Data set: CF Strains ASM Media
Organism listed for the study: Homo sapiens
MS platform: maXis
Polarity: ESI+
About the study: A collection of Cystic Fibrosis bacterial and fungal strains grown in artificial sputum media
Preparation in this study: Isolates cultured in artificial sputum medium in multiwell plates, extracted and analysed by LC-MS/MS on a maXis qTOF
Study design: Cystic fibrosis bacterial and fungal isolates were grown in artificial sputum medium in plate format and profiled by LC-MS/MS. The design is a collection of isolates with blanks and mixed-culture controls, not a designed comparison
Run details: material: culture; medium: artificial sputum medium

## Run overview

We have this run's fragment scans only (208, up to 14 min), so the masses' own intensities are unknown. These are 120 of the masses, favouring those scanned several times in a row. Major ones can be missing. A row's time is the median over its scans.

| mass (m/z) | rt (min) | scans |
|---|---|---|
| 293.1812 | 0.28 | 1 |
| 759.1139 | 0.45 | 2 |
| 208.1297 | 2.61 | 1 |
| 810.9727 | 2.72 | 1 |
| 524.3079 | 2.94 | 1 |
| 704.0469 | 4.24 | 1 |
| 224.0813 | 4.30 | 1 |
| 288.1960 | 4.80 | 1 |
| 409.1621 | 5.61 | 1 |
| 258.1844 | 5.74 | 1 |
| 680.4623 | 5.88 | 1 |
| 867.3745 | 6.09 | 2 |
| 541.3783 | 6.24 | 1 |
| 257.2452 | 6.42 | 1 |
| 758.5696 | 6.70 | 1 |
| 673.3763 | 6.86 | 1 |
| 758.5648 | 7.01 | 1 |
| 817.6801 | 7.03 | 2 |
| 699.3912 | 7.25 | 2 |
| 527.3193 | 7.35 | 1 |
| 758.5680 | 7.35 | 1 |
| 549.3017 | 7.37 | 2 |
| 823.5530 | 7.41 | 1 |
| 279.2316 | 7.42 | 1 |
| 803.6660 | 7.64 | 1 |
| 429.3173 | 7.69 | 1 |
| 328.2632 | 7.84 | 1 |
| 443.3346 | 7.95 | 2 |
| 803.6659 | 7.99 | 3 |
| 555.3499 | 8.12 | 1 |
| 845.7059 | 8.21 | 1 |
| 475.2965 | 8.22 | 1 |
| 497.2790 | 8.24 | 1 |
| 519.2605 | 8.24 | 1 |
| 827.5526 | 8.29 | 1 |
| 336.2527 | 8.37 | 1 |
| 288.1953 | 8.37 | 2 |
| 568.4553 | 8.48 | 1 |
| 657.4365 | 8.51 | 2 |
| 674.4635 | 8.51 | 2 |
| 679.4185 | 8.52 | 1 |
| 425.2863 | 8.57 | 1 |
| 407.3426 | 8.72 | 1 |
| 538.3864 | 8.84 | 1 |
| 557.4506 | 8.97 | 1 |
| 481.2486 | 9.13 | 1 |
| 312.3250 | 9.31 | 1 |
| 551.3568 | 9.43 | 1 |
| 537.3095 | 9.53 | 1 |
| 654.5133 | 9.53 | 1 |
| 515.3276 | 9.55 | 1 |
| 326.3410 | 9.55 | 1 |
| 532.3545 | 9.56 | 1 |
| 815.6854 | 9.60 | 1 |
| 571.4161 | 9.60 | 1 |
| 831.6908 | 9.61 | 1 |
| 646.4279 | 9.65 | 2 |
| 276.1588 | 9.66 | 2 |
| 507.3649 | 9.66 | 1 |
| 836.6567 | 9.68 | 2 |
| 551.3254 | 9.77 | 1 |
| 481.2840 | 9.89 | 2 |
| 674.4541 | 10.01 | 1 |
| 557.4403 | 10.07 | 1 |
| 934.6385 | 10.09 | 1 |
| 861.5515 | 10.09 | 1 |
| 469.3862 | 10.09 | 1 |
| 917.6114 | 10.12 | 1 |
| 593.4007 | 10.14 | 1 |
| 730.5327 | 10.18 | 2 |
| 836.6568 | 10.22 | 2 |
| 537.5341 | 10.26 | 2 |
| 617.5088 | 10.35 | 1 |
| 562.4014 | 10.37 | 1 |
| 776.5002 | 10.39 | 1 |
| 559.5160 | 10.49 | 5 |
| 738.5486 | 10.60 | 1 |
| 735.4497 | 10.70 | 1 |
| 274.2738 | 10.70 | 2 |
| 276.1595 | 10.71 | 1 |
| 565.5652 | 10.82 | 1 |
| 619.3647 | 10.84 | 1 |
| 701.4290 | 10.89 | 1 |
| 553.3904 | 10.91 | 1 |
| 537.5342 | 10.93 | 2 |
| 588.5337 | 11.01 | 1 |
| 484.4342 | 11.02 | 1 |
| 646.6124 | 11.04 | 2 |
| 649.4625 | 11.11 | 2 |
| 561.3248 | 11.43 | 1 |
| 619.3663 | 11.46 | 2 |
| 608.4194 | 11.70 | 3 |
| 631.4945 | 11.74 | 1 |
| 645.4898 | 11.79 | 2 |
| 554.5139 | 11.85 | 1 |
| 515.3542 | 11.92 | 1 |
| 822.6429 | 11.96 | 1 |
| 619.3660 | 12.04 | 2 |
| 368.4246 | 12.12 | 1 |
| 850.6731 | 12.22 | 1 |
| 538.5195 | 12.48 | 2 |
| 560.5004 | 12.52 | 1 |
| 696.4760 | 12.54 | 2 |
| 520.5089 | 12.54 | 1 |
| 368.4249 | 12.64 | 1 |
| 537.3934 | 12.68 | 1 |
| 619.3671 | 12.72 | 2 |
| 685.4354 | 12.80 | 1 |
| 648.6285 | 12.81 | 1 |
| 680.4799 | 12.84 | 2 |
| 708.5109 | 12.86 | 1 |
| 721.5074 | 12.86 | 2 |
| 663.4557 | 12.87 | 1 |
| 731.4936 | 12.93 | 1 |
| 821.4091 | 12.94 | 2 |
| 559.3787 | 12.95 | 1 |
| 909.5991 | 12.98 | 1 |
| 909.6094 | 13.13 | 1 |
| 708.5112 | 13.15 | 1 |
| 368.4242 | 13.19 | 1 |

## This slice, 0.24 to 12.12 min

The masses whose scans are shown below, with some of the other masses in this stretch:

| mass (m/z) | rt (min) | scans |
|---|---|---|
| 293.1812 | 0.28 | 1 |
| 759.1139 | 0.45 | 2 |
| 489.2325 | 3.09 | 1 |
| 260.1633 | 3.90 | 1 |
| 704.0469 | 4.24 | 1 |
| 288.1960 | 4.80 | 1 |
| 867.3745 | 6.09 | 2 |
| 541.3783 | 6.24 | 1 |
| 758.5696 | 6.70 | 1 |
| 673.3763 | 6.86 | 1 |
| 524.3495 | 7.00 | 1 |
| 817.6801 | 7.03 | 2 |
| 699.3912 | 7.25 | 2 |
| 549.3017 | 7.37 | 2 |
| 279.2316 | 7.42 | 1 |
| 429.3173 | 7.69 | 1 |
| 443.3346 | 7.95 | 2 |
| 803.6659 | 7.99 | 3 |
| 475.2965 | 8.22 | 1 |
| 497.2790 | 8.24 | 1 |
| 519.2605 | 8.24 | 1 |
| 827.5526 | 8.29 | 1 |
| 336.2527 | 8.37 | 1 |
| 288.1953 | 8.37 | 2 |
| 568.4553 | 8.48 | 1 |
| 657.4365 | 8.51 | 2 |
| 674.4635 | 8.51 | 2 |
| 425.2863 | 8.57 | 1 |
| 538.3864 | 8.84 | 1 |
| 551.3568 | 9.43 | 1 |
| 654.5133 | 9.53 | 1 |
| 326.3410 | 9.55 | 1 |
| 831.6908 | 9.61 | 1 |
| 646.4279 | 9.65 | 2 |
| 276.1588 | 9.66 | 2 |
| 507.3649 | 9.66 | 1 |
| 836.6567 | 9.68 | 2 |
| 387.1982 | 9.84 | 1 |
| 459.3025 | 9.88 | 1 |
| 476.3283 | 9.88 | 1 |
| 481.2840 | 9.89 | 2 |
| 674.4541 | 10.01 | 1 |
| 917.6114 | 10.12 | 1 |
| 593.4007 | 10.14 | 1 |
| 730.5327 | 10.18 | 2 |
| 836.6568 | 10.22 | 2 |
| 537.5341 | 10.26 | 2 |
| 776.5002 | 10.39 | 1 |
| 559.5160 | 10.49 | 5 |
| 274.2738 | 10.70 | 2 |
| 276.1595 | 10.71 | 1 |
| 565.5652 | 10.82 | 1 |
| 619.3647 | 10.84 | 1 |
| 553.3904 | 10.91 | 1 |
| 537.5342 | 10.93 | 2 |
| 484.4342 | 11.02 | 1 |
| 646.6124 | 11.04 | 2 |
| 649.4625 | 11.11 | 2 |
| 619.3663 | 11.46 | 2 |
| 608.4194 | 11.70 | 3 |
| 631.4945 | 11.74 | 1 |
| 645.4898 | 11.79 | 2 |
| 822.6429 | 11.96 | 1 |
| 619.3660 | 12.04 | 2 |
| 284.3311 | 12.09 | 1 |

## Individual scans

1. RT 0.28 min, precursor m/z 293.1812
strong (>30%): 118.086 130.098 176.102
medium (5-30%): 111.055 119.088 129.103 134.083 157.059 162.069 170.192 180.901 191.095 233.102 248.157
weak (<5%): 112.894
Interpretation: Low-mass fragments fit 118.086 C5H12NO2+, 111.055 C5H7N2O+.

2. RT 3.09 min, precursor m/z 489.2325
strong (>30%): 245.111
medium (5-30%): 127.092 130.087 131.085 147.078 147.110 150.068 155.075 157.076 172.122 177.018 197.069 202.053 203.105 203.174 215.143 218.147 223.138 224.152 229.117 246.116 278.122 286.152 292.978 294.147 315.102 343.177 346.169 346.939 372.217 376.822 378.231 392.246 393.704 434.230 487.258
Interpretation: Mass differences fit C6H10O4 to 343.177. Low-mass fragments fit 130.087 C6H12NO2+.

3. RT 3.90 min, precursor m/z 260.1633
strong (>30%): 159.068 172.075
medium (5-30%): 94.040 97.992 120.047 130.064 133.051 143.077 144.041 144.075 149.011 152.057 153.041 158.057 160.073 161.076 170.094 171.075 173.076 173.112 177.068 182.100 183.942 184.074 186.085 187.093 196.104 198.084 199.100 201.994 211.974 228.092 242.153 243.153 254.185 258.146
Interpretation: C16H22NO2+; most likely C16H21NO2 as [M+H]+. No structure assigned.

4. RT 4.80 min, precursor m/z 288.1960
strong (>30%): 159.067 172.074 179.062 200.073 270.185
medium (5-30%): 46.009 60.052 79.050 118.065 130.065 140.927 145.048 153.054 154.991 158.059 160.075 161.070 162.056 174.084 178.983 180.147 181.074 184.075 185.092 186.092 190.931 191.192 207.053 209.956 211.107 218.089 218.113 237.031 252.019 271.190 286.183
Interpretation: Ion formula C18H26NO2+; adduct and structure open. Much of the strong signal is not assigned to this ion.

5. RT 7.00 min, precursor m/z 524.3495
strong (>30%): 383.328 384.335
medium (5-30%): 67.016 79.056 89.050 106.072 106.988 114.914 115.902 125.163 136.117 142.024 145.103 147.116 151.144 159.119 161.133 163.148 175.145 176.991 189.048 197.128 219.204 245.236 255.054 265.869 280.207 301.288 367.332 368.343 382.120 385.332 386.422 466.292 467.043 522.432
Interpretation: Mass differences fit C2H8NO4P to 383.328. Low-mass fragments fit 163.148 C12H19+, 161.133 C12H17+.

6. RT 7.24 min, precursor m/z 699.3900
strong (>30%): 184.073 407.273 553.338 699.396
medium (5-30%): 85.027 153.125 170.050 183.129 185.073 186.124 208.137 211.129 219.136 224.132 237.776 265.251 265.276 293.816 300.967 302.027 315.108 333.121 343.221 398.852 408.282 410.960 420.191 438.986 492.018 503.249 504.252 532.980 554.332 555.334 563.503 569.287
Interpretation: Formula candidates: C41H52FN4O5+, score 0.32.

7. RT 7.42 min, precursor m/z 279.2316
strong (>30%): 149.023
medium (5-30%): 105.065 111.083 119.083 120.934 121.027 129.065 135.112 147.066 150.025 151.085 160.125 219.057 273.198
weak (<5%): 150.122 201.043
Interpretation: Tentative composition C16H32NaO2+. Another ion of the same compound would help confirm this. Much of the strong signal is not assigned to this ion.

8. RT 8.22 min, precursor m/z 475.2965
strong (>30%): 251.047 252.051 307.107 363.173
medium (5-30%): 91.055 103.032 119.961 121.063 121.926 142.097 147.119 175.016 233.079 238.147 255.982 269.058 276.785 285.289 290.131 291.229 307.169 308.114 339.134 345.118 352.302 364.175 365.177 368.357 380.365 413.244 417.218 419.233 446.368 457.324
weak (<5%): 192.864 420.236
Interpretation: Tentatively bis(2,4-ditert-butylphenyl) hydrogen phosphate, CC(C)(C)c1ccc(OP(=O)(O)Oc2ccc(C(C)(C)C)cc2C(C)(C)C)c(C(C)(C)C)c1 (C28H43O4P, [M+H]+).
Peaks:
  m/z 91.055 C7H7+
  m/z 175.016 C6H8O4P+
  m/z 251.047 C12H12O4P+
  m/z 307.107 C16H20O4P+
  m/z 363.173 C20H28O4P+
  m/z 417.218 C24H34O4P+ (loss of C4H10)
  m/z 419.233 C24H36O4P+ (loss of C4H8)
Candidates for C28H43O4P [M+H]+, with the chance of each:
  bis(2,4-ditert-butylphenyl) hydrogen phosphate, CC(C)(C)c1ccc(OP(=O)(O)Oc2ccc(C(C)(C)C)cc2C(C)(C)C)c(C(C)(C)C)c1, p=0.65
  something else, p=0.35

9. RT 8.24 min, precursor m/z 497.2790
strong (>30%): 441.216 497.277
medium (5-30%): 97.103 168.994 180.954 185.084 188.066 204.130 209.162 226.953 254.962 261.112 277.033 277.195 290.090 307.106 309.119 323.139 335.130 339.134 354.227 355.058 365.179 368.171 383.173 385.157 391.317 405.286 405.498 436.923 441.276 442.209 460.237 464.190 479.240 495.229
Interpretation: Comes out with scan 8, and together they fit one molecule, C28H43O4P, as [M+H]+ there and [M+Na]+ here. So this ion is probably C28H43NaO4P+.

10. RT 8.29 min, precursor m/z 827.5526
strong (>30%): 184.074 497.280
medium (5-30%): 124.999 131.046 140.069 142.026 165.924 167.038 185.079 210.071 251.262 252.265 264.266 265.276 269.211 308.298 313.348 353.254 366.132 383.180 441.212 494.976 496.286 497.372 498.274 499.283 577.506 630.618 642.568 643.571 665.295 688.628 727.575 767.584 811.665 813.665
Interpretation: A weak lead: PC 36:6;O2, C44H76NO10P, [M+NH4]+.
Peaks:
  m/z 131.046 C4H7N2O3+
  m/z 142.026 C2H9NO4P+
  m/z 184.074 C5H15NO4P+
  m/z 269.211 C16H29O3+
  m/z 313.348 C21H45O+
  m/z 496.286 C26H43NO6P+
  m/z 497.280 C25H42N2O6P+
  m/z 630.618 C42H80NO2+
  m/z 642.568 C38H76NO6+

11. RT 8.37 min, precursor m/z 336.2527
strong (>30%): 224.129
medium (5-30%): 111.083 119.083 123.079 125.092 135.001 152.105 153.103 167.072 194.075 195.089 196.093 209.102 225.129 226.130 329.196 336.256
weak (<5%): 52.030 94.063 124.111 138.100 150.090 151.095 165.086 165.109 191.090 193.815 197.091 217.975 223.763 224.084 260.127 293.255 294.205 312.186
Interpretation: C20H34NO3+; most likely C20H33NO3 as [M+H]+. No structure assigned.
Peaks:
  m/z 124.111 C8H14N+
  m/z 150.090 C9H12NO+
  m/z 167.072 C9H11O3+
  m/z 224.129 C12H18NO3+
  m/z 294.205 C17H28NO3+ (loss of C3H6)
  m/z 336.256 C20H34NO3+ (precursor)

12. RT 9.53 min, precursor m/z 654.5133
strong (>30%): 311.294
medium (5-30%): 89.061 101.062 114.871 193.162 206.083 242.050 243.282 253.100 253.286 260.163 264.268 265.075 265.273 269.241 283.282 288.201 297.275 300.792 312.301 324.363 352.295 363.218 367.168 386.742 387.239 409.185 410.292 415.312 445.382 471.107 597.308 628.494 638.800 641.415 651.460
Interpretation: Tentative composition C34H72NO10+.

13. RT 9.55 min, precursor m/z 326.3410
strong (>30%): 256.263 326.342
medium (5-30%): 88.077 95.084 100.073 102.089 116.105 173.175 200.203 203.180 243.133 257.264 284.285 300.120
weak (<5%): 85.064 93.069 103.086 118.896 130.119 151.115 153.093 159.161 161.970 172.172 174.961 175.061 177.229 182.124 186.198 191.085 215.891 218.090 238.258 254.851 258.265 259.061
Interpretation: [M+H]+ of C21H43NO; a weak lead is amylamine-C16:0, CCCCCCCCCCCCCCCC(=O)NCCCCC or something close to it.
Peaks:
  m/z 88.077 C4H10NO+
  m/z 93.069 C7H9+
  m/z 256.263 C16H34NO+ (loss of C5H10)
  m/z 326.342 C21H44NO+ (precursor)
Candidates for C21H43NO [M+H]+, with the chance of each:
  amylamine-C16:0, CCCCCCCCCCCCCCCC(=O)NCCCCC, p=0.21
  N-(3-methylbutyl)hexadecanamide, CCCCCCCCCCCCCCCC(=O)NCCC(C)C, p=0.04
  something else, p=0.75

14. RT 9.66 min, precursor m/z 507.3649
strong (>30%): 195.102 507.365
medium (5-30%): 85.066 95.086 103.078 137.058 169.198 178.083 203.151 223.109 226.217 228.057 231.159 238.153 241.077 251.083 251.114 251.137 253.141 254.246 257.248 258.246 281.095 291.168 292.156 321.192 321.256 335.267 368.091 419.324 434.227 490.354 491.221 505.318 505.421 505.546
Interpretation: Low-mass fragments fit 95.086 C7H11+, 85.066 C5H9O+.

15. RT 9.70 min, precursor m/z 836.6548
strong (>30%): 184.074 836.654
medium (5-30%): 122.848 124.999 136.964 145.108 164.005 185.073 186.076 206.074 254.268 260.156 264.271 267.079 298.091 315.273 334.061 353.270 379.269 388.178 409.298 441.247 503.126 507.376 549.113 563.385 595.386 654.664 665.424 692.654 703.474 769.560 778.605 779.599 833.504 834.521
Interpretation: Tentative composition C49H91NO7P+.

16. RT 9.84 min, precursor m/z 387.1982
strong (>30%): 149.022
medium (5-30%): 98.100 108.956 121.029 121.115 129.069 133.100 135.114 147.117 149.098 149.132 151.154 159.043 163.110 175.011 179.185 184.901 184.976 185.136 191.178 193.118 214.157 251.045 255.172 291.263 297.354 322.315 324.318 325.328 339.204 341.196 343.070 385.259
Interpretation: Low-mass fragments fit 149.132 C11H17+, 147.117 C11H15+.

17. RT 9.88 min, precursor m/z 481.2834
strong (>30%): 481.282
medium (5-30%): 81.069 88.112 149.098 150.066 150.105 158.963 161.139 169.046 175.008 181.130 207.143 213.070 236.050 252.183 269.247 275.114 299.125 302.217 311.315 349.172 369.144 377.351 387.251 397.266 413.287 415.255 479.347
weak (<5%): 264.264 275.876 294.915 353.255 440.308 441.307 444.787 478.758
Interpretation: Tentative composition C30H38N2NaO2+. Another ion of the same compound would help confirm this.

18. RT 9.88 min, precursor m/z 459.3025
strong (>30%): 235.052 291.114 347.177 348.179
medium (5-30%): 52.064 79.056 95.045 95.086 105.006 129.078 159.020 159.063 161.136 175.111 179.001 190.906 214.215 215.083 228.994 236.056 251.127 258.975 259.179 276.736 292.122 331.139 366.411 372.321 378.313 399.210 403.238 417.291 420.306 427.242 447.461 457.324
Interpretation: C28H44O3P+; most likely C28H43O3P as [M+H]+. No structure assigned. Class: Benzene and substituted derivatives. A better scan would help confirm this.
Peaks:
  m/z 95.086 C7H11+
  m/z 159.020 C6H8O3P+
  m/z 215.083 C10H16O3P+
  m/z 235.052 C12H12O3P+
  m/z 291.114 C16H20O3P+
  m/z 347.177 C20H28O3P+
  m/z 403.238 C24H36O3P+ (loss of C4H8)
Candidates for C28H43O3P [M+H]+, with the chance of each:
  bis(2,4-ditert-butylphenyl) hydrogen phosphite, CC(C)(C)c1ccc(OP(O)Oc2ccc(C(C)(C)C)cc2C(C)(C)C)c(C(C)(C)C)c1, p=0.44
  bis(3,5-ditert-butylphenyl) hydrogen phosphite, CC(C)(C)c1cc(OP(O)Oc2cc(C(C)(C)C)cc(C(C)(C)C)c2)cc(C(C)(C)C)c1, p=0.03
  bis(3,4-ditert-butylphenyl) hydrogen phosphite, CC(C)(C)c1ccc(OP(O)Oc2ccc(C(C)(C)C)c(C(C)(C)C)c2)cc1C(C)(C)C, p=0.03
  something else, p=0.50

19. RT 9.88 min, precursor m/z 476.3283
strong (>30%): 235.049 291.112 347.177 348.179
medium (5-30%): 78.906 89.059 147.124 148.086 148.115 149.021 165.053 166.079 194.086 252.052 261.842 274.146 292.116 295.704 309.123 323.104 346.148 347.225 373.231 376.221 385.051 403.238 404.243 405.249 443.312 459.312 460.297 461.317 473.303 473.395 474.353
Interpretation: Comes out with scan 18, and together they fit one molecule, C28H43O3P, as [M+H]+ there and [M+NH4]+ here. Going by this scan only: Tentative composition C30H42N3O2+.
Peaks:
  m/z 291.112 C18H15N2O2+
  m/z 347.177 C22H23N2O2+
  m/z 373.231 C25H29N2O+
  m/z 403.238 C26H31N2O2+ (loss of C4H11N)
  m/z 460.297 C29H38N3O2+ (loss of CH4)

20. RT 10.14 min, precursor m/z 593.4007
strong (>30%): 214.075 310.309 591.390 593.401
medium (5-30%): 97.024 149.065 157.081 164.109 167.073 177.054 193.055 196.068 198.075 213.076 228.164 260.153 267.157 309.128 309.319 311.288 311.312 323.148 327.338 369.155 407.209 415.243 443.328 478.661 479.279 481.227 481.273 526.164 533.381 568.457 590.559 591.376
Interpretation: Ion formula C32H58NaO8+; adduct and structure open. A better scan would help confirm this.

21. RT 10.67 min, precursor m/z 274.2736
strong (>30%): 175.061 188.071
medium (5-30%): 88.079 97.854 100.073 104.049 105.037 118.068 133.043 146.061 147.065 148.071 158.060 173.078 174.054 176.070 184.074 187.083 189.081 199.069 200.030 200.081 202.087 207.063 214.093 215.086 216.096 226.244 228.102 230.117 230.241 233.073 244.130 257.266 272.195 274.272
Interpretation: Tentative composition C16H36NO2+. A better scan would help confirm this. Much of the strong signal is not assigned to this ion.

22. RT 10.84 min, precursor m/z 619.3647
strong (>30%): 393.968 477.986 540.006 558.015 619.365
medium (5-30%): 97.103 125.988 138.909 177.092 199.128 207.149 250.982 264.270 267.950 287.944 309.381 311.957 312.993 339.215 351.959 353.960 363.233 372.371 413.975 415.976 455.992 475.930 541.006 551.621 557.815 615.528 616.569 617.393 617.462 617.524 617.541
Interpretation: Low-mass fragments fit 97.103 C7H13+.

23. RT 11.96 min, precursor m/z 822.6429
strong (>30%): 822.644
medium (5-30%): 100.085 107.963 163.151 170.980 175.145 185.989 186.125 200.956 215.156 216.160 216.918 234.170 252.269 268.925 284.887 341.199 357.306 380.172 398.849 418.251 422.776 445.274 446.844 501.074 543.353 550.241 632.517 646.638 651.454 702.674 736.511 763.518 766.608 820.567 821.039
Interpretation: Ion formula C46H89NNaO9+; adduct and structure open. Another ion of the same compound would help confirm this.

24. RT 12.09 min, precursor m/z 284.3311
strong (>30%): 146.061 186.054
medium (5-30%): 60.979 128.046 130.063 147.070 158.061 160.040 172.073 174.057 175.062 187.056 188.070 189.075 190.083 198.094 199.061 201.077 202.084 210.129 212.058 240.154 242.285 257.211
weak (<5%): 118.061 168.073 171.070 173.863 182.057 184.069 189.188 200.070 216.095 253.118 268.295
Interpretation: Tentative composition C19H42N+. Much of the strong signal is not assigned to this ion.

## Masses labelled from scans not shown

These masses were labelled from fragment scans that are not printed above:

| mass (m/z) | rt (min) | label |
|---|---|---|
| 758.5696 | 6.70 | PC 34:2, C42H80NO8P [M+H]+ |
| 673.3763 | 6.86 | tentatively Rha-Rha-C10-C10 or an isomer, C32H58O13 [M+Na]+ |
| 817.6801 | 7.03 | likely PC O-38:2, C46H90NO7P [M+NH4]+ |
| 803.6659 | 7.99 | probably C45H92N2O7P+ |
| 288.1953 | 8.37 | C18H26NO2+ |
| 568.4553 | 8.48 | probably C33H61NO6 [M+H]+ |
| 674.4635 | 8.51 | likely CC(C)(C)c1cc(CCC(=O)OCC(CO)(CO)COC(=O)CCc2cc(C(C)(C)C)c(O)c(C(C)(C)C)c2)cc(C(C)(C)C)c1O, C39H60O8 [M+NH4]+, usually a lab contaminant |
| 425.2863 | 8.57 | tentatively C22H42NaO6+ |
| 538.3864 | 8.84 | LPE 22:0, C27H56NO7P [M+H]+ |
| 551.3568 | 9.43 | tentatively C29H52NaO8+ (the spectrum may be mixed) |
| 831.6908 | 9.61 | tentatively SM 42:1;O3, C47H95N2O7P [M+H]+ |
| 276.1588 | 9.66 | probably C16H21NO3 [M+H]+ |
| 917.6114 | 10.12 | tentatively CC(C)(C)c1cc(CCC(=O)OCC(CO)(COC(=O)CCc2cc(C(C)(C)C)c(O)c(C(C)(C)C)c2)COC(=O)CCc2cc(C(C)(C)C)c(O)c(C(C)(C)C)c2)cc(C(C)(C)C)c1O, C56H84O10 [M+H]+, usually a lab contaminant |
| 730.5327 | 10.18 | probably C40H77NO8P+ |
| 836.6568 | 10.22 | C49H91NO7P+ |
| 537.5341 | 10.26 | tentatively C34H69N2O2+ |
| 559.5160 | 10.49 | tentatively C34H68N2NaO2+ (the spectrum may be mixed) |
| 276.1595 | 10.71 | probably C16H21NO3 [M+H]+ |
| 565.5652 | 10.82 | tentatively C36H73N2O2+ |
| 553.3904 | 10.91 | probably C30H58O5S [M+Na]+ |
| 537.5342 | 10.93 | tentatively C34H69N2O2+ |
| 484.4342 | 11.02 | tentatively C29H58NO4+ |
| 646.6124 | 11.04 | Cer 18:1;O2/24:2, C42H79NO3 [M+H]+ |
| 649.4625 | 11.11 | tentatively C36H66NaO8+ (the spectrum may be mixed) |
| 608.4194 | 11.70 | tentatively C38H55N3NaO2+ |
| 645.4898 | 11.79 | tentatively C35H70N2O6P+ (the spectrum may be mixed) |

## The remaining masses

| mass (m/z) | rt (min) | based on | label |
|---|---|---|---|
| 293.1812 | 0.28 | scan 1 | unknown |
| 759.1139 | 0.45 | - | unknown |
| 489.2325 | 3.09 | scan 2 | unknown |
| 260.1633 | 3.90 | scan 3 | probably C16H21NO2 [M+H]+ |
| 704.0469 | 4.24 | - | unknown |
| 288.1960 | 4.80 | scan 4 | probably C18H26NO2+ (the spectrum may be mixed) |
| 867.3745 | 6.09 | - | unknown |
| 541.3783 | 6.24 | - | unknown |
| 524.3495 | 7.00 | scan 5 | unknown |
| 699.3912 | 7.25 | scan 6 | unknown |
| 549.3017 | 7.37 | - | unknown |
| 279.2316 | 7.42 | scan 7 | tentatively C16H32NaO2+ (the spectrum may be mixed) |
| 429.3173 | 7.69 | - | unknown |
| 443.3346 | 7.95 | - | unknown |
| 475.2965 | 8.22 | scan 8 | tentatively bis(2,4-ditert-butylphenyl) hydrogen phosphate, C28H43O4P [M+H]+, usually a lab contaminant |
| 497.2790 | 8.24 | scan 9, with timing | probably [M+Na]+ of the molecule that gives 475.2965 (C28H43O4P), usually a lab contaminant |
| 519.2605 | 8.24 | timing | probably [M+2Na-H]+ of the molecule that gives 475.2965 (C28H43O4P), usually a lab contaminant |
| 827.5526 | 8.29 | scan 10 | tentatively PC 36:6;O2, C44H76NO10P [M+NH4]+ |
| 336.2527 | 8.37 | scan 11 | probably C20H33NO3 [M+H]+ |
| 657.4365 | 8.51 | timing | probably [M+H]+ of the molecule that gives 674.4635 (C39H60O8), usually a lab contaminant |
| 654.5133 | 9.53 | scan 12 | tentatively C34H72NO10+ |
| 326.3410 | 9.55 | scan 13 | tentatively amylamine-C16:0 or an isomer, C21H43NO [M+H]+, usually a lab contaminant |
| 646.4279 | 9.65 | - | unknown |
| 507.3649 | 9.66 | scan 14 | unknown |
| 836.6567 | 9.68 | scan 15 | tentatively C49H91NO7P+ |
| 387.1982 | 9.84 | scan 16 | unknown |
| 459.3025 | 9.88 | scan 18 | probably C28H43O3P [M+H]+ |
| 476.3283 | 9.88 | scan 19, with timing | tentatively C30H42N3O2+, though it may just be [M+NH4]+ of the molecule that gives 459.3025 (C28H43O3P) |
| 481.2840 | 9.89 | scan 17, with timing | tentatively C30H38N2NaO2+, though it may just be [M+Na]+ of the molecule that gives 459.3025 (C28H43O3P) |
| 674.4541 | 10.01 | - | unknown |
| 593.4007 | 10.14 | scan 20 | probably C32H58NaO8+ |
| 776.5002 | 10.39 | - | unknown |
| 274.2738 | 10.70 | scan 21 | tentatively C16H36NO2+ (the spectrum may be mixed) |
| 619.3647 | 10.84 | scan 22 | unknown |
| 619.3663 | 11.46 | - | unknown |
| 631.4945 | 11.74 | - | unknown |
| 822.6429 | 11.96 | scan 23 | probably C46H89NNaO9+ |
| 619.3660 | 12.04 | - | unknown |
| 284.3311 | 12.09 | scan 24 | tentatively C19H42N+ (the spectrum may be mixed) |

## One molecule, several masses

- At 8.22 min, 3 masses probably come from one molecule, tentatively bis(2,4-ditert-butylphenyl) hydrogen phosphate (C28H43O4P), usually a lab contaminant: 475.2965 [M+H]+, 497.2790 [M+Na]+ and 519.2605 [M+2Na-H]+.
- At 8.51 min, 2 masses probably come from one molecule, likely CC(C)(C)c1cc(CCC(=O)OCC(CO)(CO)COC(=O)CCc2cc(C(C)(C)C)c(O)c(C(C)(C)C)c2)cc(C(C)(C)C)c1O (C39H60O8), usually a lab contaminant: 674.4635 [M+NH4]+ and 657.4365 [M+H]+.